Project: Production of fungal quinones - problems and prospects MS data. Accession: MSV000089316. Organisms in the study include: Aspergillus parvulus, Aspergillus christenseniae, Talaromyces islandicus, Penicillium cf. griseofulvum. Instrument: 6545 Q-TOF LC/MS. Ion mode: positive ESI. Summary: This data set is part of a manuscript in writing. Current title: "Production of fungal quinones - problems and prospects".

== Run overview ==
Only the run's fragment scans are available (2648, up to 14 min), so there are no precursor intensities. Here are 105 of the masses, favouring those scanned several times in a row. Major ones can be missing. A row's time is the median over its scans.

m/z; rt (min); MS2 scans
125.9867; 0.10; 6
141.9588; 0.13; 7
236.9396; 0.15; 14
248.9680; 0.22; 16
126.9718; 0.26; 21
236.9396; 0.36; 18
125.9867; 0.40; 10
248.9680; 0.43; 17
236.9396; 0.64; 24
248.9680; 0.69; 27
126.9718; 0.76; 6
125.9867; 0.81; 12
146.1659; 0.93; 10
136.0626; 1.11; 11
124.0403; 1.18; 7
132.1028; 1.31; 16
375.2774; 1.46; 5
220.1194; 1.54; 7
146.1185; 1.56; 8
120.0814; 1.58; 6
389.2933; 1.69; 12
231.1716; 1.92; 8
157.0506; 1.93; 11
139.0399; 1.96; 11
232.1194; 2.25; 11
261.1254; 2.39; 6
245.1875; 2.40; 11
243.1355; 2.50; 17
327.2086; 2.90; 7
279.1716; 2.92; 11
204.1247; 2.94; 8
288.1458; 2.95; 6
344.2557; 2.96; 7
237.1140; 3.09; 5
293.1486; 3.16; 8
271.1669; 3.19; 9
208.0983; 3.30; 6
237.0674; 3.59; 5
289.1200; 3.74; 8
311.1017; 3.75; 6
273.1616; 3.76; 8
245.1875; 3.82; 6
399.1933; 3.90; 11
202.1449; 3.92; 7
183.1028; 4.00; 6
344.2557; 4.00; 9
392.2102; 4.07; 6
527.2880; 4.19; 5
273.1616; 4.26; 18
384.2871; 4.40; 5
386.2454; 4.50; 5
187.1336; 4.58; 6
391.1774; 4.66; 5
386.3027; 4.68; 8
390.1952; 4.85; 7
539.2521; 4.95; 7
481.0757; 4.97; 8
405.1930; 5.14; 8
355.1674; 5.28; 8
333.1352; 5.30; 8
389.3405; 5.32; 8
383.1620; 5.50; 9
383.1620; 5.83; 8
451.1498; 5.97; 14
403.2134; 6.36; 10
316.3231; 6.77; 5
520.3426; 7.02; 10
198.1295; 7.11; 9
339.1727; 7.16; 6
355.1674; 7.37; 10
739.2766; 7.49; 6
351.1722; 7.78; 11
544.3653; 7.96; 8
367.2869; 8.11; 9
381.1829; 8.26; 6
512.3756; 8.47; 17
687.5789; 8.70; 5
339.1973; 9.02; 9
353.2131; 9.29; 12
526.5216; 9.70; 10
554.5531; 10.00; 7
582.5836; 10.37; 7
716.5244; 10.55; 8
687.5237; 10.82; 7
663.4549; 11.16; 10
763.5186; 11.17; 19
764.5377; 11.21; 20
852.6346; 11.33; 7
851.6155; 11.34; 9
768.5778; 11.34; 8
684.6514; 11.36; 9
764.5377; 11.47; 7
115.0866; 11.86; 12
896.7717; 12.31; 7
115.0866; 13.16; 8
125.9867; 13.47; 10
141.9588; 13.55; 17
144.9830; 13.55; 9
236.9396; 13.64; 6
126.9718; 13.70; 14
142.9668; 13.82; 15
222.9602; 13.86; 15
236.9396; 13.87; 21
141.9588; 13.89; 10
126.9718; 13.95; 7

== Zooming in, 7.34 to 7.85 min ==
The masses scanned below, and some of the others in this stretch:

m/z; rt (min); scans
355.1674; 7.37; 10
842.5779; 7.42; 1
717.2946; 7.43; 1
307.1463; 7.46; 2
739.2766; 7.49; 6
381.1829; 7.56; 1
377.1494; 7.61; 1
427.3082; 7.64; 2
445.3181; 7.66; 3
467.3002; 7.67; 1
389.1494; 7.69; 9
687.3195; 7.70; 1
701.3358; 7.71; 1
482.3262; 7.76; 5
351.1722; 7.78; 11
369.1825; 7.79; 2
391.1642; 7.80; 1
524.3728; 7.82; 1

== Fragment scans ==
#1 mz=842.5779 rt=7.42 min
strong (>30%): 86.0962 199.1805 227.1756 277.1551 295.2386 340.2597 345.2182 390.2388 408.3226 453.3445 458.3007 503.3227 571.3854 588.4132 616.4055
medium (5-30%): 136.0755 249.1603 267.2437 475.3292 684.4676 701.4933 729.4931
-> Likely formula C45H75N7O8 ([M+H]+, ion C45H76N7O8+). (p = 0.95). Class: Carboxylic acids and derivatives.
Fragment ions:
- 616.4055 = C33H54N5O6+
- 571.3854 = C32H51N4O5+
- 340.2597 = C18H34N3O3+
- 295.2386 = C17H31N2O2+
- 277.1551 = C15H21N2O3+
- 267.2437 = C16H31N2O+
- 249.1603 = C14H21N2O2+
- 227.1756 = C12H23N2O2+
- 199.1805 = C11H23N2O+
- 136.0755 = C8H10NO+
- 86.0962 = C5H12N+

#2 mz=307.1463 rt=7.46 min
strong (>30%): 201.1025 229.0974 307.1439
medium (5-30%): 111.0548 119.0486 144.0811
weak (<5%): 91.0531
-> [M+H]+ of C19H18N2O2; best candidate, uncertain: COc1nc(Cc2ccccc2)c(=O)[nH]c1Cc1ccccc1. (p = 0.54). Class: Diazines.
Structure candidates for C19H18N2O2 [M+H]+, most likely first:
- COc1nc(Cc2ccccc2)c(=O)[nH]c1Cc1ccccc1 (54%)
- something else (46%)
Fragment ions:
- 307.1439 = C19H19N2O2+ precursor
- 229.0974 = C13H13N2O2+ loss of C6H6
- 201.1025 = C12H13N2O+
- 144.0811 = C10H10N+
- 119.0486 = C8H7O+
- 111.0548 = C5H7N2O+
- 91.0531 = C7H7+

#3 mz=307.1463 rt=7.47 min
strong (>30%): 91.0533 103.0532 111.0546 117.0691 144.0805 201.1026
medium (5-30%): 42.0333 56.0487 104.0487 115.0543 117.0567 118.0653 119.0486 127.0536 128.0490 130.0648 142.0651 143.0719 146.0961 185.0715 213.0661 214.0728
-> Likely formula C19H18N2O2 ([M+H]+, ion C19H19N2O2+). (p = 0.99).
Structure candidates for C19H18N2O2 [M+H]+, most likely first:
- COc1nc(Cc2ccccc2)c(=O)[nH]c1Cc1ccccc1 (36%)
- Cn1c(Cc2ccccc2)c(O)nc(Cc2ccccc2)c1=O (in silico) (4%)
- something else (60%)
Fragment ions:
- 214.0728 = C12H10N2O2+•
- 213.0661 = C12H9N2O2+ loss of C7H10
- 201.1026 = C12H13N2O+
- 185.0715 = C11H9N2O+
- 146.0961 = C10H12N+
- 144.0805 = C10H10N+
- 143.0719 = C10H9N+•
- 142.0651 = C10H8N+
- 130.0648 = C9H8N+
- 128.0490 = C9H6N+
- 127.0536 = C10H7+
- 119.0486 = C8H7O+
- 118.0653 = C8H8N+
- 117.0691 = C9H9+
- 117.0567 = C8H7N+•
- 115.0543 = C9H7+
- 111.0546 = C5H7N2O+
- 104.0487 = C7H6N+
- 103.0532 = C8H7+
- 91.0533 = C7H7+
- 56.0487 = C3H6N+
- 42.0333 = C2H4N+

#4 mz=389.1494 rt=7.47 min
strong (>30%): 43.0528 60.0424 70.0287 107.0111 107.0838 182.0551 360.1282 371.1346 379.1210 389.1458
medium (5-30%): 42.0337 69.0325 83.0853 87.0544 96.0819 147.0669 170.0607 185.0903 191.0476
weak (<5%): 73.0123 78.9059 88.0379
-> Likely formula C21H22N2O4 ([M+Na]+, ion C21H22N2NaO4+). This ion alone may not settle the call. (p = 0.71).
Fragment ions:
- 389.1458 = C21H22N2NaO4+ precursor
- 371.1346 = C21H20N2NaO3+ loss of H2O
- 170.0607 = C11H8NO+
- 147.0669 = C9H9NO+•
- 107.0111 = C4H4NaO2+
- 87.0544 = C3H7N2O+
- 83.0853 = C6H11+
- 70.0287 = C3H4NO+
- 69.0325 = C4H5O+
- 42.0337 = C2H4N+

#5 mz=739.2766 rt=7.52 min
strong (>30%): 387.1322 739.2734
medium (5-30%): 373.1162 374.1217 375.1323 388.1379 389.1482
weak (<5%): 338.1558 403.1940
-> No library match. Tentative formulas, best first: C40H44NaO12+ 0.11.

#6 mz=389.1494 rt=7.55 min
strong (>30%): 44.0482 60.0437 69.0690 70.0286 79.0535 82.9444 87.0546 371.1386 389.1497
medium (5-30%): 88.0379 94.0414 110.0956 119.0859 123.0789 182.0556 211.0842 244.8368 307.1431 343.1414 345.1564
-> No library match. Tentative formulas, best first: C16H18FN8O3+ 0.72; C23H21N2O4+ 0.20. If right, neutral C16H17FN8O3, [M+H]+. Under C16H18FN8O3+: fragments: 371.1386 C16H16FN8O2+, 345.1564 C15H18FN8O+, 343.1414 C15H16FN8O+, 182.0556 C7H8N3O3+, 110.0956 C7H12N+, 87.0546 C3H7N2O+, 79.0535 C6H7+, 70.0286 C3H4NO+, 69.0690 C5H9+, 60.0437 C2H6NO+. Losses from the precursor: CO2 to 345.1564, CH2O2 to 343.1414.

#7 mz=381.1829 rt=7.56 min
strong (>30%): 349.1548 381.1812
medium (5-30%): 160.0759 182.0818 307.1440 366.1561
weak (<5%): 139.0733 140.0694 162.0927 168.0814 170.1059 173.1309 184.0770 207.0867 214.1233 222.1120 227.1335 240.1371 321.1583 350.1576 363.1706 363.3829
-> Likely formula C22H24N2O4 ([M+H]+, ion C22H25N2O4+). (p = 0.91).
Fragment ions:
- 381.1812 = C22H25N2O4+ precursor
- 366.1561 = C21H22N2O4+•
- 363.1706 = C22H23N2O3+ loss of H2O
- 349.1548 = C21H21N2O3+ loss of CH4O
- 321.1583 = C20H21N2O2+ loss of C2H4O2
- 307.1440 = C19H19N2O2+ loss of C3H6O2
- 240.1371 = C16H18NO+
- 222.1120 = C12H16NO3+
- 214.1233 = C14H16NO+
- 182.0818 = C9H12NO3+
- 173.1309 = C13H17+
- 168.0814 = C12H10N+
- 160.0759 = C10H10NO+
- 140.0694 = C7H10NO2+

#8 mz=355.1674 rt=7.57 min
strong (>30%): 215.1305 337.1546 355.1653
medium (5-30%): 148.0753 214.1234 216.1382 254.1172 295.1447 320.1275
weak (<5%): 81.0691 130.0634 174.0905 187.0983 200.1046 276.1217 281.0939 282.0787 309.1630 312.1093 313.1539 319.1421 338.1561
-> [M+H]+ of C20H22N2O4; best candidate, uncertain: Asperorydine H, CNc1cccc2c1C(=O)C1C3C(O)=C(C(C)=O)C(=O)N3C(C)(C)C1C2. (p = 0.63).
Structure candidates for C20H22N2O4 [M+H]+, most likely first:
- Asperorydine H, CNc1cccc2c1C(=O)C1C3C(O)=C(C(C)=O)C(=O)N3C(C)(C)C1C2 (63%)
- something else (37%)
Fragment ions:
- 355.1653 = C20H23N2O4+ precursor
- 337.1546 = C20H21N2O3+ loss of H2O
- 320.1275 = C20H18NO3+ loss of H2O + NH3
- 313.1539 = C18H21N2O3+ loss of C2H2O
- 295.1447 = C18H19N2O2+ loss of C2H4O2
- 276.1217 = C15H18NO4+ loss of C5H5N
- 254.1172 = C16H16NO2+
- 216.1382 = C14H18NO+
- 215.1305 = C14H17NO+•
- 214.1234 = C14H16NO+
- 174.0905 = C11H12NO+
- 148.0753 = C9H10NO+
- 81.0691 = C6H9+

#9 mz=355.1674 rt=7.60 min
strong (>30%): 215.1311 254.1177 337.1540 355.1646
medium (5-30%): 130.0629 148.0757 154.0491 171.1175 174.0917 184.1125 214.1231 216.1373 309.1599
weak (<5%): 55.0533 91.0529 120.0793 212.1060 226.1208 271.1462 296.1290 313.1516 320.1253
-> [M+H]+ of C20H22N2O4; best candidate, uncertain: Asperorydine H, CNc1cccc2c1C(=O)C1C3C(O)=C(C(C)=O)C(=O)N3C(C)(C)C1C2. (p = 0.63).
Structure candidates for C20H22N2O4 [M+H]+, most likely first:
- Asperorydine H, CNc1cccc2c1C(=O)C1C3C(O)=C(C(C)=O)C(=O)N3C(C)(C)C1C2 (63%)
- something else (37%)
Fragment ions:
- 355.1646 = C20H23N2O4+ precursor
- 337.1540 = C20H21N2O3+ loss of H2O
- 320.1253 = C20H18NO3+ loss of H2O + NH3
- 313.1516 = C18H21N2O3+ loss of C2H2O
- 309.1599 = C19H21N2O2+ loss of CH2O2
- 296.1290 = C18H18NO3+ loss of C2H5NO
- 254.1177 = C16H16NO2+
- 226.1208 = C15H16NO+
- 215.1311 = C14H17NO+•
- 214.1231 = C14H16NO+
- 212.1060 = C14H14NO+
- 184.1125 = C13H14N+
- 174.0917 = C11H12NO+
- 171.1175 = C13H15+
- 154.0491 = C7H8NO3+
- 148.0757 = C9H10NO+
- 120.0793 = C8H10N+
- 91.0529 = C7H7+
- 55.0533 = C4H7+

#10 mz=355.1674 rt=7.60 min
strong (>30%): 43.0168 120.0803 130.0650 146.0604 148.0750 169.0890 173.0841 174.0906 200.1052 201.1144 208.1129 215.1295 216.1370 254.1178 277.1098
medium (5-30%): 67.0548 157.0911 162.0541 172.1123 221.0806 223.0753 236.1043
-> Ion formula probably C20H23N2O4+. (p = 0.55).
Fragment ions:
- 277.1098 = C18H15NO2+•
- 254.1178 = C16H16NO2+
- 236.1043 = C13H16O4+•
- 223.0753 = C15H11O2+
- 221.0806 = C12H13O4+
- 216.1370 = C14H18NO+
- 215.1295 = C14H17NO+•
- 208.1129 = C15H14N+
- 201.1144 = C13H15NO+•
- 200.1052 = C13H14NO+
- 174.0906 = C11H12NO+
- 173.0841 = C11H11NO+•
- 172.1123 = C12H14N+
- 169.0890 = C12H11N+•
- 162.0541 = C9H8NO2+
- 148.0750 = C9H10NO+
- 146.0604 = C9H8NO+
- 130.0650 = C9H8N+
- 120.0803 = C8H10N+
- 67.0548 = C5H7+
- 43.0168 = C2H3O+

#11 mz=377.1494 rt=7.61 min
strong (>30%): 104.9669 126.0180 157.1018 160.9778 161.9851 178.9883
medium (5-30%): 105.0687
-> Ion formula C20H22N2NaO4+; adduct and structure open. This ion alone may not settle the call. Much of the strong signal is not assigned to this ion.

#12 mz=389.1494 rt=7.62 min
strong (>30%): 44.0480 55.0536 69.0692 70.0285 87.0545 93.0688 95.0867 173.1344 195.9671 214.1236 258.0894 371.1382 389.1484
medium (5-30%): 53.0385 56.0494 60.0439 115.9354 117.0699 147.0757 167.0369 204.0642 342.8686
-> Likely formula C21H22N2O4 ([M+Na]+, ion C21H22N2NaO4+). This ion alone may not settle the call. (p = 0.90).
Fragment ions:
- 389.1484 = C21H22N2NaO4+ precursor
- 214.1236 = C14H16NO+
- 204.0642 = C11H10NO3+
- 147.0757 = C5H11N2O3+
- 117.0699 = C9H9+
- 93.0688 = C7H9+
- 87.0545 = C3H7N2O+
- 70.0285 = C3H4NO+
- 69.0692 = C5H9+
- 60.0439 = C2H6NO+
- 56.0494 = C3H6N+
- 55.0536 = C4H7+
- 53.0385 = C4H5+

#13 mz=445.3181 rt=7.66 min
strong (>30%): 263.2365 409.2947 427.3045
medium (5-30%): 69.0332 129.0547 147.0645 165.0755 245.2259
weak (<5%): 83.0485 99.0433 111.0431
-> Likely formula C24H44O7 ([M+H]+, ion C24H45O7+). (p = 0.86).
Fragment ions:
- 427.3045 = C24H43O6+ loss of H2O
- 409.2947 = C24H41O5+ loss of 2 H2O
- 263.2365 = C18H31O+
- 165.0755 = C6H13O5+
- 147.0645 = C6H11O4+
- 129.0547 = C6H9O3+
- 99.0433 = C5H7O2+
- 69.0332 = C4H5O+

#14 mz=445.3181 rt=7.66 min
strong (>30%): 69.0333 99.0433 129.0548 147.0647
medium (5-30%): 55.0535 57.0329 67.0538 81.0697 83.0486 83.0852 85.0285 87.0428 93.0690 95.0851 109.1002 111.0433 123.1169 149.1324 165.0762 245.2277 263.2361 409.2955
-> Tentatively the lipid FA 18:2 ester of mannitol (C24H44O7, [M+H]+). (p = 0.50).
Fragment ions:
- 409.2955 = C24H41O5+ loss of 2 H2O
- 263.2361 = C18H31O+
- 165.0762 = C6H13O5+
- 149.1324 = C11H17+
- 147.0647 = C6H11O4+
- 129.0548 = C6H9O3+
- 123.1169 = C9H15+
- 111.0433 = C6H7O2+
- 109.1002 = C8H13+
- 99.0433 = C5H7O2+
- 95.0851 = C7H11+
- 93.0690 = C7H9+
- 87.0428 = C4H7O2+
- 85.0285 = C4H5O2+
- 83.0852 = C6H11+
- 83.0486 = C5H7O+
- 81.0697 = C6H9+
- 69.0333 = C4H5O+
- 67.0538 = C5H7+
- 57.0329 = C3H5O+
- 55.0535 = C4H7+

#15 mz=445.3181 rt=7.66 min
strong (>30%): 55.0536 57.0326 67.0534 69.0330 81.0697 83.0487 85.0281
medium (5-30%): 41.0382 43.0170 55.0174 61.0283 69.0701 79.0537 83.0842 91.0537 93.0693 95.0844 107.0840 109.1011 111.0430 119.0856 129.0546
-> Tentatively the lipid FA 18:2 ester of mannitol (C24H44O7, [M+H]+). (p = 0.51).
Fragment ions:
- 129.0546 = C6H9O3+
- 119.0856 = C9H11+
- 111.0430 = C6H7O2+
- 109.1011 = C8H13+
- 95.0844 = C7H11+
- 93.0693 = C7H9+
- 91.0537 = C7H7+
- 85.0281 = C4H5O2+
- 83.0842 = C6H11+
- 83.0487 = C5H7O+
- 81.0697 = C6H9+
- 79.0537 = C6H7+
- 69.0701 = C5H9+
- 69.0330 = C4H5O+
- 67.0534 = C5H7+
- 61.0283 = C2H5O2+
- 57.0326 = C3H5O+
- 55.0536 = C4H7+
- 55.0174 = C3H3O+
- 43.0170 = C2H3O+
- 41.0382 = C3H5+

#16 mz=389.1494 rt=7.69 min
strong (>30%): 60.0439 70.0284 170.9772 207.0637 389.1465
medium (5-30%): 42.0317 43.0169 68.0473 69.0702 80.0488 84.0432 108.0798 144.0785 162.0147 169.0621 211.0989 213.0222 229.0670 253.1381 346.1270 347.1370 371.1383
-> Ion formula probably C21H22N2NaO4+. This ion alone may not settle the call. (p = 0.75).
Fragment ions:
- 389.1465 = C21H22N2NaO4+ precursor
- 346.1270 = C19H19N2NaO3+•
- 211.0989 = C14H13NO+•
- 207.0637 = C11H11O4+
- 169.0621 = C10H10NaO+
- 162.0147 = C6H5NNaO3+
- 144.0785 = C8H11NNa+
- 108.0798 = C7H10N+
- 84.0432 = C4H6NO+
- 80.0488 = C5H6N+
- 70.0284 = C3H4NO+
- 69.0702 = C5H9+
- 68.0473 = C2H7NNa+
- 60.0439 = C2H6NO+
- 43.0169 = C2H3O+

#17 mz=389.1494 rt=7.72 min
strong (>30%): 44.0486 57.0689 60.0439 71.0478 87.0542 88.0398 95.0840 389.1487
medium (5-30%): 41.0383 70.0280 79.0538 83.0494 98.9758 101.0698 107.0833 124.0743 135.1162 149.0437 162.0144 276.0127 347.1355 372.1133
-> Likely formula C21H22N2O4 ([M+Na]+, ion C21H22N2NaO4+). This ion alone may not settle the call. (p = 0.90).
Fragment ions:
- 389.1487 = C21H22N2NaO4+ precursor
- 347.1355 = C19H20N2NaO3+ loss of C2H2O
- 135.1162 = C10H15+
- 124.0743 = C7H10NO+
- 101.0698 = C4H9N2O+
- 88.0398 = C3H6NO2+
- 87.0542 = C3H7N2O+
- 83.0494 = C5H7O+
- 79.0538 = C6H7+
- 70.0280 = C3H4NO+
- 60.0439 = C2H6NO+
- 57.0689 = C4H9+
- 44.0486 = C2H6N+
- 41.0383 = C3H5+

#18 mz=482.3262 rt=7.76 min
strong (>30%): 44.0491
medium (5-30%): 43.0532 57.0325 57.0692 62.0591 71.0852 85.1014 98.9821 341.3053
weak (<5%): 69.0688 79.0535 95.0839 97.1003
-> Likely the lipid LPE 18:0 (C23H48NO7P, [M+H]+). (p = 0.74).
Fragment ions:
- 341.3053 = C21H41O3+
- 85.1014 = C6H13+
- 71.0852 = C5H11+
- 69.0688 = C5H9+
- 62.0591 = C2H8NO+
- 57.0692 = C4H9+
- 57.0325 = C3H5O+
- 44.0491 = C2H6N+
- 43.0532 = C3H7+

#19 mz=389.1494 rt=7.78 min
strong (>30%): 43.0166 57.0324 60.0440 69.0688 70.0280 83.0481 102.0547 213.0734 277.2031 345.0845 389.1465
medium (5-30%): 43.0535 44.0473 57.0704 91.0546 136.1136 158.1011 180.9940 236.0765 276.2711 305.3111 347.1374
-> Likely formula C21H22N2O4 ([M+Na]+, ion C21H22N2NaO4+). This ion alone may not settle the call. (p = 0.86).
Fragment ions:
- 389.1465 = C21H22N2NaO4+ precursor
- 345.0845 = C18H14N2NaO4+ loss of C3H8
- 236.0765 = C9H13N2NaO4+•
- 102.0547 = C4H8NO2+
- 91.0546 = C7H7+
- 83.0481 = C5H7O+
- 70.0280 = C3H4NO+
- 69.0688 = C5H9+
- 60.0440 = C2H6NO+
- 57.0704 = C4H9+
- 57.0324 = C3H5O+
- 43.0535 = C3H7+
- 43.0166 = C2H3O+

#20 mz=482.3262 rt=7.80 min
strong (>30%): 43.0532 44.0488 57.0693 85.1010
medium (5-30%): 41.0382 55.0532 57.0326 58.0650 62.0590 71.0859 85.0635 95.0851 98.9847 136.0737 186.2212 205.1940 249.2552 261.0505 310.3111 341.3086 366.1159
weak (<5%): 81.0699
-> Likely the lipid LPE 18:0 (C23H48NO7P, [M+H]+). (p = 0.71).
Fragment ions:
- 310.3111 = C20H40NO+
- 205.1940 = C15H25+
- 186.2212 = C12H28N+
- 98.9847 = H4O4P+
- 95.0851 = C7H11+
- 85.1010 = C6H13+
- 85.0635 = C5H9O+
- 81.0699 = C6H9+
- 71.0859 = C5H11+
- 62.0590 = C2H8NO+
- 58.0650 = C3H8N+
- 57.0693 = C4H9+
- 57.0326 = C3H5O+
- 55.0532 = C4H7+
- 44.0488 = C2H6N+
- 43.0532 = C3H7+
- 41.0382 = C3H5+

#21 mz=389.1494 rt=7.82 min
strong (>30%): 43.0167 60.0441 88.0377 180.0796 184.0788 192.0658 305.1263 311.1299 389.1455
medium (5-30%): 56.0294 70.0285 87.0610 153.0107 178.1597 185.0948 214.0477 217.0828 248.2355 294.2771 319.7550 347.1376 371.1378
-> Ion formula probably C21H22N2NaO4+. This ion alone may not settle the call. (p = 0.79).
Fragment ions:
- 389.1455 = C21H22N2NaO4+ precursor
- 371.1378 = C21H20N2NaO3+ loss of H2O
- 217.0828 = C11H14NaO3+
- 214.0477 = C10H9NNaO3+
- 192.0658 = C10H10NO3+
- 185.0948 = C13H13O+
- 180.0796 = C13H10N+
- 70.0285 = C3H4NO+
- 60.0441 = C2H6NO+
- 43.0167 = C2H3O+

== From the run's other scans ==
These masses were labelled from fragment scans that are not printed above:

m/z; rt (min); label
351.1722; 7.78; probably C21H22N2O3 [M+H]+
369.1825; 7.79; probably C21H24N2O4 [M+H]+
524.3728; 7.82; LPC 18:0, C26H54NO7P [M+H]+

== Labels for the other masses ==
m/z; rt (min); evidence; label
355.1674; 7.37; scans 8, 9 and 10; tentatively Asperorydine H, C20H22N2O4 [M+H]+
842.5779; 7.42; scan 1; probably C45H75N7O8 [M+H]+
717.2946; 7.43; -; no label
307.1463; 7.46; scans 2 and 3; tentatively COc1nc(Cc2ccccc2)c(=O)[nH]c1Cc1ccccc1, C19H18N2O2 [M+H]+
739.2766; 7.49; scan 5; no label
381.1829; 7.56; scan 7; probably C22H24N2O4 [M+H]+
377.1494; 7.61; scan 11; probably C20H22N2NaO4+ (the spectrum may be mixed)
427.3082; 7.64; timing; probably [M+H-H2O]+ of the molecule that gives 445.3181 (tentatively FA 18:2 ester of mannitol)
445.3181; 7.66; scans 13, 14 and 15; tentatively FA 18:2 ester of mannitol, C24H44O7 [M+H]+
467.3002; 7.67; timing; probably [M+Na]+ of the molecule that gives 445.3181 (tentatively FA 18:2 ester of mannitol)
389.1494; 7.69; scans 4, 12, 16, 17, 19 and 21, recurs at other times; probably C21H22N2O4 [M+Na]+ (perhaps background, or a peak's tail)
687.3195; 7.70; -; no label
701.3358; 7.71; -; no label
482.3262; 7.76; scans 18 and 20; likely LPE 18:0, C23H48NO7P [M+H]+
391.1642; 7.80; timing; probably [M+Na]+ of the molecule that gives 369.1825 (C21H24N2O4)

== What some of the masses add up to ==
- At 7.66 min, 3 masses probably come from one molecule, tentatively FA 18:2 ester of mannitol (C24H44O7): 445.3181 [M+H]+, 467.3002 [M+Na]+ and 427.3082 [M+H-H2O]+.
- At 7.79 min, 2 masses probably come from one molecule, C21H24N2O4: 369.1825 [M+H]+ and 391.1642 [M+Na]+.